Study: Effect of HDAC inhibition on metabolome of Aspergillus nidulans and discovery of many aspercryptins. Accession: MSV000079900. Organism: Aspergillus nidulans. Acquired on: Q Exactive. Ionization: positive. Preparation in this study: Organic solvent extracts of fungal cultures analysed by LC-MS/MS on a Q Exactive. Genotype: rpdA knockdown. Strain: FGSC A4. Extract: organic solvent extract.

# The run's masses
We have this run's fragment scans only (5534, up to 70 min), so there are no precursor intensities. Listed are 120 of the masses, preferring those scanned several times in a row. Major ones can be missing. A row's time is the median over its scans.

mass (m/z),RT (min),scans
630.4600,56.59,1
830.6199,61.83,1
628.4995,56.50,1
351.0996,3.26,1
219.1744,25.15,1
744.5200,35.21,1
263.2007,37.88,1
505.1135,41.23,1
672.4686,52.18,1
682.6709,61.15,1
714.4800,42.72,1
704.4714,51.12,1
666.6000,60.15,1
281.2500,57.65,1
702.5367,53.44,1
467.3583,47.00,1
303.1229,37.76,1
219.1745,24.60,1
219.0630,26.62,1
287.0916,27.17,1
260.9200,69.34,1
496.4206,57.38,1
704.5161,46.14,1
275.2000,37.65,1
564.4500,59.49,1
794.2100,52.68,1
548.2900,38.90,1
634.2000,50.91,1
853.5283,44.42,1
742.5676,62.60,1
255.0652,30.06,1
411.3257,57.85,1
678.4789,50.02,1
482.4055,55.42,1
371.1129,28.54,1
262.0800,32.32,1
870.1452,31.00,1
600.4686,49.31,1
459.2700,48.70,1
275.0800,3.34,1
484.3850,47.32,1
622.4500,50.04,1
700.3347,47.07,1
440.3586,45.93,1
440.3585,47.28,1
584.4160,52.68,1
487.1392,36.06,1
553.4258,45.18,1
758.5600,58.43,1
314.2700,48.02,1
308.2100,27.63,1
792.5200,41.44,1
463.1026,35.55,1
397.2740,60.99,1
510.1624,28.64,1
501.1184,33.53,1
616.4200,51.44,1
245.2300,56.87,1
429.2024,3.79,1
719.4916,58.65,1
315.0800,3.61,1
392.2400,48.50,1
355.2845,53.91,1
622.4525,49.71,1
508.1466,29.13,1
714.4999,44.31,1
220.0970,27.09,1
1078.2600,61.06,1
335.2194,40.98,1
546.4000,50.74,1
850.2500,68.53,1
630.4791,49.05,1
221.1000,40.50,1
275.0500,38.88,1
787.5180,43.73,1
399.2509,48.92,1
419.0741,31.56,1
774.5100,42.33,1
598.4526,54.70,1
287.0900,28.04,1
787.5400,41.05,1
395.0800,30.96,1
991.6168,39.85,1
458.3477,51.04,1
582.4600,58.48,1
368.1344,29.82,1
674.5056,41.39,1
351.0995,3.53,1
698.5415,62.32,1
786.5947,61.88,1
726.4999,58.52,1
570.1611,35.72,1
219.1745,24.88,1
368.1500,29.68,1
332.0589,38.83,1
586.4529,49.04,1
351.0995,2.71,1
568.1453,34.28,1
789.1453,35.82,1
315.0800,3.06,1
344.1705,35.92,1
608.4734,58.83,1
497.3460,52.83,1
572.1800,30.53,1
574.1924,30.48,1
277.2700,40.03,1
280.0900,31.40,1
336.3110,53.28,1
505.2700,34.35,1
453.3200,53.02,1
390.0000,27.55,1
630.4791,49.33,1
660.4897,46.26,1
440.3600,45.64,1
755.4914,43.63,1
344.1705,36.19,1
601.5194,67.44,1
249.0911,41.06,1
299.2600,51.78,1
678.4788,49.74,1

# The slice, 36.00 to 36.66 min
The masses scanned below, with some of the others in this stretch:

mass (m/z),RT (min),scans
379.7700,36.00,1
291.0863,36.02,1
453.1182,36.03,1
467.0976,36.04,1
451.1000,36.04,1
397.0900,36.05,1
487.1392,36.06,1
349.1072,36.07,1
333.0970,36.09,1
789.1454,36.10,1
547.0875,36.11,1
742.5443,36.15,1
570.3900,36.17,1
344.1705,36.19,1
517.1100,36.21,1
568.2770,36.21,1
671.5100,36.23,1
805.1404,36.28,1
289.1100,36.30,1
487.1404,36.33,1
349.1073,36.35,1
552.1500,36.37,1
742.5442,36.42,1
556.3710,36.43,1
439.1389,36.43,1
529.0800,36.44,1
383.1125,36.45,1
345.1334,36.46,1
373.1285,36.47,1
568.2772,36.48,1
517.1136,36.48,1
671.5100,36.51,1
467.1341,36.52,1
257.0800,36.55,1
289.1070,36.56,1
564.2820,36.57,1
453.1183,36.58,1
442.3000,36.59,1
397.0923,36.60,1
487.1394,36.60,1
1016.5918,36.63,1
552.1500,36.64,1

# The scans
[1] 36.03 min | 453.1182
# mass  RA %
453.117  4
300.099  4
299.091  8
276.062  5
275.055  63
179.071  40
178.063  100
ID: Ion C24H21O9+, likely [M+H]+ of C24H20O9; structure open.
Fragment ions: 453.117 precursor; 299.091 C17H15O5+; 275.055 C14H11O6+; 179.071 C10H11O3+; 178.063 C10H10O3+•

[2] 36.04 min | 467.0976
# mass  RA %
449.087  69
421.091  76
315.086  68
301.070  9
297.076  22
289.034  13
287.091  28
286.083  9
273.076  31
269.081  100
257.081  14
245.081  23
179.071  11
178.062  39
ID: Ion formula C24H19O10+; adduct and structure open.
Fragment ions: 449.087 C24H17O9+; 421.091 C23H17O8+; 315.086 C17H15O6+; 301.070 C16H13O6+; 297.076 C17H13O5+; 289.034 C14H9O7+; 287.091 C16H15O5+; 273.076 C15H13O5+; 269.081 C16H13O4+; 257.081 C15H13O4+; 245.081 C14H13O4+; 179.071 C10H11O3+; 178.062 C10H10O3+•

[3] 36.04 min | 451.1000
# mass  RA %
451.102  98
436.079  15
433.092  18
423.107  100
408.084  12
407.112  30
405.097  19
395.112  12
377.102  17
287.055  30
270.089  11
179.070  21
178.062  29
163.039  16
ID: Neutral losses: H2O to 433.092, CO to 423.107, CO2 to 407.112, CH2O2 to 405.097. Tentative formulas, best first: C17H24O12P+, score 0.47; C22H20NaO9+, score 0.40.

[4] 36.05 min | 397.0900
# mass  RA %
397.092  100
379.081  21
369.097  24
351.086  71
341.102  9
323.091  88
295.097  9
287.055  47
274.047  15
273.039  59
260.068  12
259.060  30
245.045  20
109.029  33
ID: Ion C21H17O8+, likely [M+H]+ of C21H16O8; structure open.
Fragment ions: 397.092 precursor; 379.081 C21H15O7+; 369.097 C20H17O7+; 351.086 C20H15O6+; 341.102 C19H17O6+; 323.091 C19H15O5+; 295.097 C18H15O4+; 287.055 C15H11O6+; 274.047 C14H10O6+•; 273.039 C14H9O6+; 260.068 C14H12O5+•; 259.060 C14H11O5+; 245.045 C13H9O5+; 109.029 C6H5O2+
Structure candidates for C21H16O8 [M+H]+, most likely first: CC1=CC(=O)C2(O)C(=O)C3=C(O)C(=O)C4=C(Oc5cc(C)cc(O)c5O4)C3(C)C12 (0.26); CC1=CC(=O)C2(O)C(=O)C3=C(O)C(=O)C4=C(Oc5c(O)cc(C)cc5O4)C3(C)C12 (0.17); not listed (0.57)

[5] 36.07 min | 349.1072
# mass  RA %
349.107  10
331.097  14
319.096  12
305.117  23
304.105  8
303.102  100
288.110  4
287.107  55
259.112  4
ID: Ion formula C21H17O5+; adduct and structure open.
Fragment ions: 349.107 precursor; 331.097 C21H15O4+; 319.096 C20H15O4+; 305.117 C20H17O3+; 303.102 C20H15O3+; 287.107 C20H15O2+; 259.112 C19H15O+

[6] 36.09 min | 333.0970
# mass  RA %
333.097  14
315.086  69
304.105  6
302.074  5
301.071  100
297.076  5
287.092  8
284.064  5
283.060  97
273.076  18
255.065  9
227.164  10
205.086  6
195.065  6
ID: Ion C17H17O7+, likely [M+H]+ of C17H16O7; structure open.
Fragment ions: 333.097 precursor; 315.086 C17H15O6+; 301.071 C16H13O6+; 297.076 C17H13O5+; 287.092 C16H15O5+; 283.060 C16H11O5+; 273.076 C15H13O5+; 255.065 C15H11O4+; 205.086 C12H13O3+; 195.065 C10H11O4+

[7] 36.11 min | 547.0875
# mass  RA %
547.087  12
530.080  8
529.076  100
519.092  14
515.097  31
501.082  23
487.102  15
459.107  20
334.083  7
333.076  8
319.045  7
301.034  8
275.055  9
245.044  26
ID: Ion formula C28H19O12+; adduct and structure open.
Fragment ions: 547.087 precursor; 529.076 C28H17O11+; 519.092 C27H19O11+; 501.082 C27H17O10+; 459.107 C26H19O8+; 333.076 C20H13O5+; 319.045 C15H11O8+; 301.034 C15H9O7+; 275.055 C14H11O6+; 245.044 C13H9O5+

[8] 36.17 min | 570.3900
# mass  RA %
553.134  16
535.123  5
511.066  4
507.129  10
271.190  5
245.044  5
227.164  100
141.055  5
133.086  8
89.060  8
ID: Fragments with one fitting formula: 89.060 C4H9O2+. Tentative formulas, best first: C33H52N3O5+, score 0.13.

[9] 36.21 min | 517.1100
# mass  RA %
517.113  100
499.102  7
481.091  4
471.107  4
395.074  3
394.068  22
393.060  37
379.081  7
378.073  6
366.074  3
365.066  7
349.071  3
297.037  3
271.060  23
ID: Neutral losses: H2O to 499.102, 2 H2O to 481.091, CH2O2 to 471.107. Tentative formulas, best first: C26H22NaO10+, score 0.59; C15H27N4O12P2+, score 0.28. The first would be C26H22O10 as [M+Na]+. Under C26H22NaO10+: assigned product ions: 499.102 C26H20NaO9+, 471.107 C25H20NaO8+, 297.037 C14H10NaO6+, 271.060 C15H11O5+.

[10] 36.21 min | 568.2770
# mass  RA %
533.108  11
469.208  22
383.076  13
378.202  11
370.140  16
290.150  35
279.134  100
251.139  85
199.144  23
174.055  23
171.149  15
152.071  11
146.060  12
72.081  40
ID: Fragments with one fitting formula: 72.081 C4H10N+.

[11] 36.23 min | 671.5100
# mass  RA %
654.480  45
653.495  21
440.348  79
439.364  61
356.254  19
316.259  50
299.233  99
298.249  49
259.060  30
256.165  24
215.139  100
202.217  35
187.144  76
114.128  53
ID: Tentative formulas, best first: C39H67N4O5+, score 0.71. The first would be C39H66N4O5 as [M+H]+. Under C39H67N4O5+: assigned ions: 440.348 C24H46N3O4+, 439.364 C24H47N4O3+, 356.254 C18H34N3O4+, 316.259 C16H34N3O3+, 299.233 C16H31N2O3+, 298.249 C16H32N3O2+, 259.060 C14H11O5+, 256.165 C12H22N3O3+, 215.139 C10H19N2O3+, 202.217 C12H28NO+, 187.144 C9H19N2O2+, 114.128 C7H16N+.

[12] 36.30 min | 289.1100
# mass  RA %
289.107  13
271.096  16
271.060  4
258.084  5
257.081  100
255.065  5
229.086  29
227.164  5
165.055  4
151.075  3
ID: Best ion formula, uncertain: C16H17O5+.
Fragment ions: 289.107 precursor; 271.096 C16H15O4+; 257.081 C15H13O4+; 255.065 C15H11O4+; 229.086 C14H13O3+; 165.055 C9H9O3+

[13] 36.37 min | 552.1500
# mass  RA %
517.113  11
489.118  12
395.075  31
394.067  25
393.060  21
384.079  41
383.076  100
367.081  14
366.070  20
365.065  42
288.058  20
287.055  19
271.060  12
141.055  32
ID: Neutral losses: H2O + NH3 to 517.113. Tentative formulas, best first: C20H30N3O13S+, score 0.19.

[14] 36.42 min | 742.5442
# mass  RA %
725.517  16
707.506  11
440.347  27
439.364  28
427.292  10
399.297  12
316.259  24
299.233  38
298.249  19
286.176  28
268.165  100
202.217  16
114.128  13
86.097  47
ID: [M+H]+ of C37H71N7O8; a weak lead is Aspercryptin A2, CCCCCCCCCCC(CO)NC(=O)C(CC(N)=O)NC(=O)C(CCCCCC)NC(=O)C(NC(=O)C(NC(=O)C(C)N)C(C)O)C(C)CC or something close to it.
Fragment ions: 725.517 C37H69N6O8+; 707.506 C37H67N6O7+; 440.347 C19H46N5O6+; 427.292 C21H39N4O5+; 202.217 C12H28NO+; 114.128 C7H16N+; 86.097 C5H12N+
Structure candidates for C37H71N7O8 [M+H]+, most likely first: Aspercryptin A2, CCCCCCCCCCC(CO)NC(=O)C(CC(N)=O)NC(=O)C(CCCCCC)NC(=O)C(NC(=O)C(NC(=O)C(C)N)C(C)O)C(C)CC (0.41); not listed (0.59)

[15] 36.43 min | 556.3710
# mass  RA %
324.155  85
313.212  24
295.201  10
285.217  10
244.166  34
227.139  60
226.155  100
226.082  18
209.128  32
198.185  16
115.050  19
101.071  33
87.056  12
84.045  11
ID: Ion C27H50N5O7+, likely [M+H]+ of C27H49N5O7; structure open.
Fragment ions: 324.155 C15H22N3O5+; 244.166 C11H22N3O3+; 227.139 C11H19N2O3+; 226.155 C11H20N3O2+; 226.082 C9H12N3O4+; 209.128 C11H17N2O2+; 198.185 C12H24NO+; 115.050 C4H7N2O2+; 101.071 C4H9N2O+; 87.056 C3H7N2O+; 84.045 C4H6NO+
Structure candidates for C27H49N5O7 [M+H]+, most likely first: CCCCCCCCCC(O)CC(=O)NC(CC(N)=O)C(=O)NC(CCC(N)=O)C(=O)NC(C=O)CC(C)C (0.46); CC(C)CC(C=O)NC(=O)C(CCC(N)=O)NC(=O)C(CC(N)=O)NC(=O)CCCCCCCCCCCO (0.07); CCCCCCCCCCC(O)C(=O)NC(CC(N)=O)C(=O)NC(CCC(N)=O)C(=O)NC(C=O)CC(C)C (0.05); not listed (0.42)

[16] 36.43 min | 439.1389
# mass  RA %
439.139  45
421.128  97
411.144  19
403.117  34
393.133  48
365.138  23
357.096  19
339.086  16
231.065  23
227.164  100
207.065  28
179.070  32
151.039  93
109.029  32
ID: Ion formula C24H23O8+; adduct and structure open.
Fragment ions: 439.139 precursor; 421.128 C24H21O7+; 411.144 C23H23O7+; 403.117 C24H19O6+; 393.133 C23H21O6+; 365.138 C22H21O5+; 357.096 C19H17O7+; 339.086 C19H15O6+; 231.065 C13H11O4+; 207.065 C11H11O4+; 179.070 C10H11O3+; 151.039 C8H7O3+; 109.029 C6H5O2+

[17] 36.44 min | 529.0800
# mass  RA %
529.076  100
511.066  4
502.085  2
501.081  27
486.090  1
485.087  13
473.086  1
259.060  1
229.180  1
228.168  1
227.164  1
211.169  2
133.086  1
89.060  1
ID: Best ion formula, uncertain: C28H17O11+.
Fragment ions: 529.076 precursor; 511.066 C28H15O10+; 501.081 C27H17O10+; 485.087 C27H17O9+

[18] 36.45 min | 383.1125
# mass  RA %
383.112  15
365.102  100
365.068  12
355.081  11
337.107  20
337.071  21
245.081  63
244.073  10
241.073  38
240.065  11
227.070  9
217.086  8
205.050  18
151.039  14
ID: Ion C21H19O7+, likely [M+H]+ of C21H18O7; structure open.
Fragment ions: 383.112 precursor; 365.102 C21H17O6+; 355.081 C19H15O7+; 337.107 C20H17O5+; 337.071 C19H13O6+; 245.081 C14H13O4+; 244.073 C14H12O4+•; 227.070 C14H11O3+; 217.086 C13H13O3+; 205.050 C11H9O4+; 151.039 C8H7O3+

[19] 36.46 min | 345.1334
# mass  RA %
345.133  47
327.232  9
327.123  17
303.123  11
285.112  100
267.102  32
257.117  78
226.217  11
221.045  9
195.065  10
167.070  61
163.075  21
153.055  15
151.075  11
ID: Ion formula C19H21O6+; adduct and structure open.
Fragment ions: 345.133 precursor; 327.123 C19H19O5+; 303.123 C17H19O5+; 285.112 C17H17O4+; 267.102 C17H15O3+; 257.117 C16H17O3+; 221.045 C11H9O5+; 195.065 C10H11O4+; 167.070 C9H11O3+; 163.075 C10H11O2+; 153.055 C8H9O3+; 151.075 C9H11O2+

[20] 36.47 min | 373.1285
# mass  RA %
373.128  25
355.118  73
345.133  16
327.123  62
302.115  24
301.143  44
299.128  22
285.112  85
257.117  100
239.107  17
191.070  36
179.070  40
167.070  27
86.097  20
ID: Best formula C20H20O7 as [M+H]+; not identified further.
Fragment ions: 373.128 precursor; 355.118 C20H19O6+; 345.133 C19H21O6+; 327.123 C19H19O5+; 302.115 C17H18O5+•; 301.143 C18H21O4+; 299.128 C18H19O4+; 285.112 C17H17O4+; 257.117 C16H17O3+; 239.107 C16H15O2+; 191.070 C11H11O3+; 179.070 C10H11O3+; 167.070 C9H11O3+

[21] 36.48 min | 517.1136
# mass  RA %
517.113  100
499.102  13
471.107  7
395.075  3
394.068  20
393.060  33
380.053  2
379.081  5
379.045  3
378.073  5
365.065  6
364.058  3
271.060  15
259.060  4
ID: Precursor ion composition C28H21O10+; no structure assigned.
Fragment ions: 517.113 precursor; 499.102 C28H19O9+; 471.107 C27H19O8+; 394.068 C21H14O8+•; 393.060 C21H13O8+; 379.081 C21H15O7+; 379.045 C20H11O8+; 378.073 C21H14O7+•; 365.065 C20H13O7+; 271.060 C15H11O5+; 259.060 C14H11O5+

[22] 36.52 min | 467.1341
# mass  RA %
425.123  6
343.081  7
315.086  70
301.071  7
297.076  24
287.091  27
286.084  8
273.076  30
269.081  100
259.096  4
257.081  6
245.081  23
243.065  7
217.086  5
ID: Best ion formula, uncertain: C25H23O9+.
Fragment ions: 425.123 C23H21O8+; 343.081 C18H15O7+; 315.086 C17H15O6+; 301.071 C16H13O6+; 297.076 C17H13O5+; 287.091 C16H15O5+; 273.076 C15H13O5+; 269.081 C16H13O4+; 259.096 C15H15O4+; 257.081 C15H13O4+; 245.081 C14H13O4+; 243.065 C14H11O4+; 217.086 C13H13O3+

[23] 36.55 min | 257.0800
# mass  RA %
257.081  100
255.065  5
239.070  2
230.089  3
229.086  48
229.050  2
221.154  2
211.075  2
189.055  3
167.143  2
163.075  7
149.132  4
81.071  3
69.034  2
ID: Best ion formula, uncertain: C15H13O4+.
Fragment ions: 257.081 precursor; 239.070 C15H11O3+; 229.086 C14H13O3+; 229.050 C13H9O4+; 211.075 C14H11O2+; 189.055 C11H9O3+; 69.034 C4H5O+

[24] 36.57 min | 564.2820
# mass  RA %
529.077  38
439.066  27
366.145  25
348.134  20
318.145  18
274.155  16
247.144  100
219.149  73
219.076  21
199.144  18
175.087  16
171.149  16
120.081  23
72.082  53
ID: Fragments with one fitting formula: 120.081 C8H10N+, 72.082 C4H10N+. Often a marker: 120.081 (phenylalanine immonium); isomers are possible.

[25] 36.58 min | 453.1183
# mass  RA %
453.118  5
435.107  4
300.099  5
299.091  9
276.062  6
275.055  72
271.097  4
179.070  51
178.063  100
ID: Ion formula C24H21O9+; adduct and structure open.
Fragment ions: 453.118 precursor; 435.107 C24H19O8+; 299.091 C17H15O5+; 275.055 C14H11O6+; 179.070 C10H11O3+; 178.063 C10H10O3+•

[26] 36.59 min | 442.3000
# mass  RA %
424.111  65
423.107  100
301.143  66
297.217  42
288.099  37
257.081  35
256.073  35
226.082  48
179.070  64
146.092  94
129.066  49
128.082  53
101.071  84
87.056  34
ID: Fragments with one fitting formula: 146.092 C5H12N3O2+, 129.066 C5H9N2O2+, 128.082 C5H10N3O+, 101.071 C4H9N2O+, 87.056 C3H7N2O+.

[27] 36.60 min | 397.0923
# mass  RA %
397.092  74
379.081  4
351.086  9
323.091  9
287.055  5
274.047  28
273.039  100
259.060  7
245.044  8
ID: Ion formula C21H17O8+; adduct and structure open.
Fragment ions: 397.092 precursor; 351.086 C20H15O6+; 323.091 C19H15O5+; 287.055 C15H11O6+; 274.047 C14H10O6+•; 273.039 C14H9O6+; 259.060 C14H11O5+; 245.044 C13H9O5+

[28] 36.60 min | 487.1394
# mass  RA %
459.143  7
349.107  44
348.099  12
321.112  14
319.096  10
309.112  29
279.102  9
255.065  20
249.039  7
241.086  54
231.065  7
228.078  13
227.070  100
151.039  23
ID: Best ion formula, uncertain: C28H23O8+.
Fragment ions: 459.143 C27H23O7+; 349.107 C21H17O5+; 348.099 C21H16O5+•; 321.112 C20H17O4+; 319.096 C20H15O4+; 309.112 C19H17O4+; 279.102 C18H15O3+; 255.065 C15H11O4+; 249.039 C12H9O6+; 241.086 C15H13O3+; 231.065 C13H11O4+; 228.078 C14H12O3+•; 227.070 C14H11O3+; 151.039 C8H7O3+

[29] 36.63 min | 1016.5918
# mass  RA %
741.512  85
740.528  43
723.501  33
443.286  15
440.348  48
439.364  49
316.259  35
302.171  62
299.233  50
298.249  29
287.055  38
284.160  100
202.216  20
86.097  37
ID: Fragments with one fitting formula: 86.097 C5H12N+. Often a marker: 86.097 (leucine or isoleucine immonium); isomers are possible.

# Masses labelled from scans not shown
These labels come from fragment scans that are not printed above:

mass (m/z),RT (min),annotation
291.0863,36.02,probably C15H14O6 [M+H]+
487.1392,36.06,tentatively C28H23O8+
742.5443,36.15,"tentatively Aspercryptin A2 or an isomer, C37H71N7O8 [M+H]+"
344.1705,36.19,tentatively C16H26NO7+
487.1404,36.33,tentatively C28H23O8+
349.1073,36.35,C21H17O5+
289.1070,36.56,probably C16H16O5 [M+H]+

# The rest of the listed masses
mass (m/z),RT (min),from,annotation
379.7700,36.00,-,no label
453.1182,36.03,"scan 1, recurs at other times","probably C24H20O9 [M+H]+ (perhaps background, or a peak's tail)"
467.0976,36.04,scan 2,C24H19O10+
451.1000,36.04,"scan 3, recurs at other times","no label (perhaps background, or a peak's tail)"
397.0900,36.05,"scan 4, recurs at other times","probably C21H16O8 [M+H]+ (perhaps background, or a peak's tail)"
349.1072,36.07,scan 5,C21H17O5+
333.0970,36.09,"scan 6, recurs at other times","probably C17H16O7 [M+H]+ (perhaps background, or a peak's tail)"
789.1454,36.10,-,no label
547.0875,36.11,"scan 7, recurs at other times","C28H19O12+ (perhaps background, or a peak's tail)"
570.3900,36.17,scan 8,no label
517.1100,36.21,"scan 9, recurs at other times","no label (perhaps background, or a peak's tail)"
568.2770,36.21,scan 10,no label
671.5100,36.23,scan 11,no label
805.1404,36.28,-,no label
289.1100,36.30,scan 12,tentatively C16H17O5+
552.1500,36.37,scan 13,no label
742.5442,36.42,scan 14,"tentatively Aspercryptin A2 or an isomer, C37H71N7O8 [M+H]+"
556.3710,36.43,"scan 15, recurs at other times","probably C27H49N5O7 [M+H]+ (perhaps background, or a peak's tail)"
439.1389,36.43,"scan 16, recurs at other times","C24H23O8+ (perhaps background, or a peak's tail)"
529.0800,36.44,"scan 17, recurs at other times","tentatively C28H17O11+ (perhaps background, or a peak's tail)"
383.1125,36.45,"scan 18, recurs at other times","probably C21H18O7 [M+H]+ (perhaps background, or a peak's tail)"
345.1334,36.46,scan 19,C19H21O6+
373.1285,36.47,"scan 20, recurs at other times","probably C20H20O7 [M+H]+ (perhaps background, or a peak's tail)"
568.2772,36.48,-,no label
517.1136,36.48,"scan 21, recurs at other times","C28H21O10+ (perhaps background, or a peak's tail)"
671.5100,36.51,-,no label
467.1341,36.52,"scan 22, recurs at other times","tentatively C25H23O9+ (perhaps background, or a peak's tail)"
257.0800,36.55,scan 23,tentatively C15H13O4+
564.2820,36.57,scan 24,no label
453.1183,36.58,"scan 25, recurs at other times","C24H21O9+ (perhaps background, or a peak's tail)"
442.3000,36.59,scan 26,no label
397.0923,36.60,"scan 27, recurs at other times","C21H17O8+ (perhaps background, or a peak's tail)"
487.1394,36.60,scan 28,tentatively C28H23O8+
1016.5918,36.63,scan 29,no label
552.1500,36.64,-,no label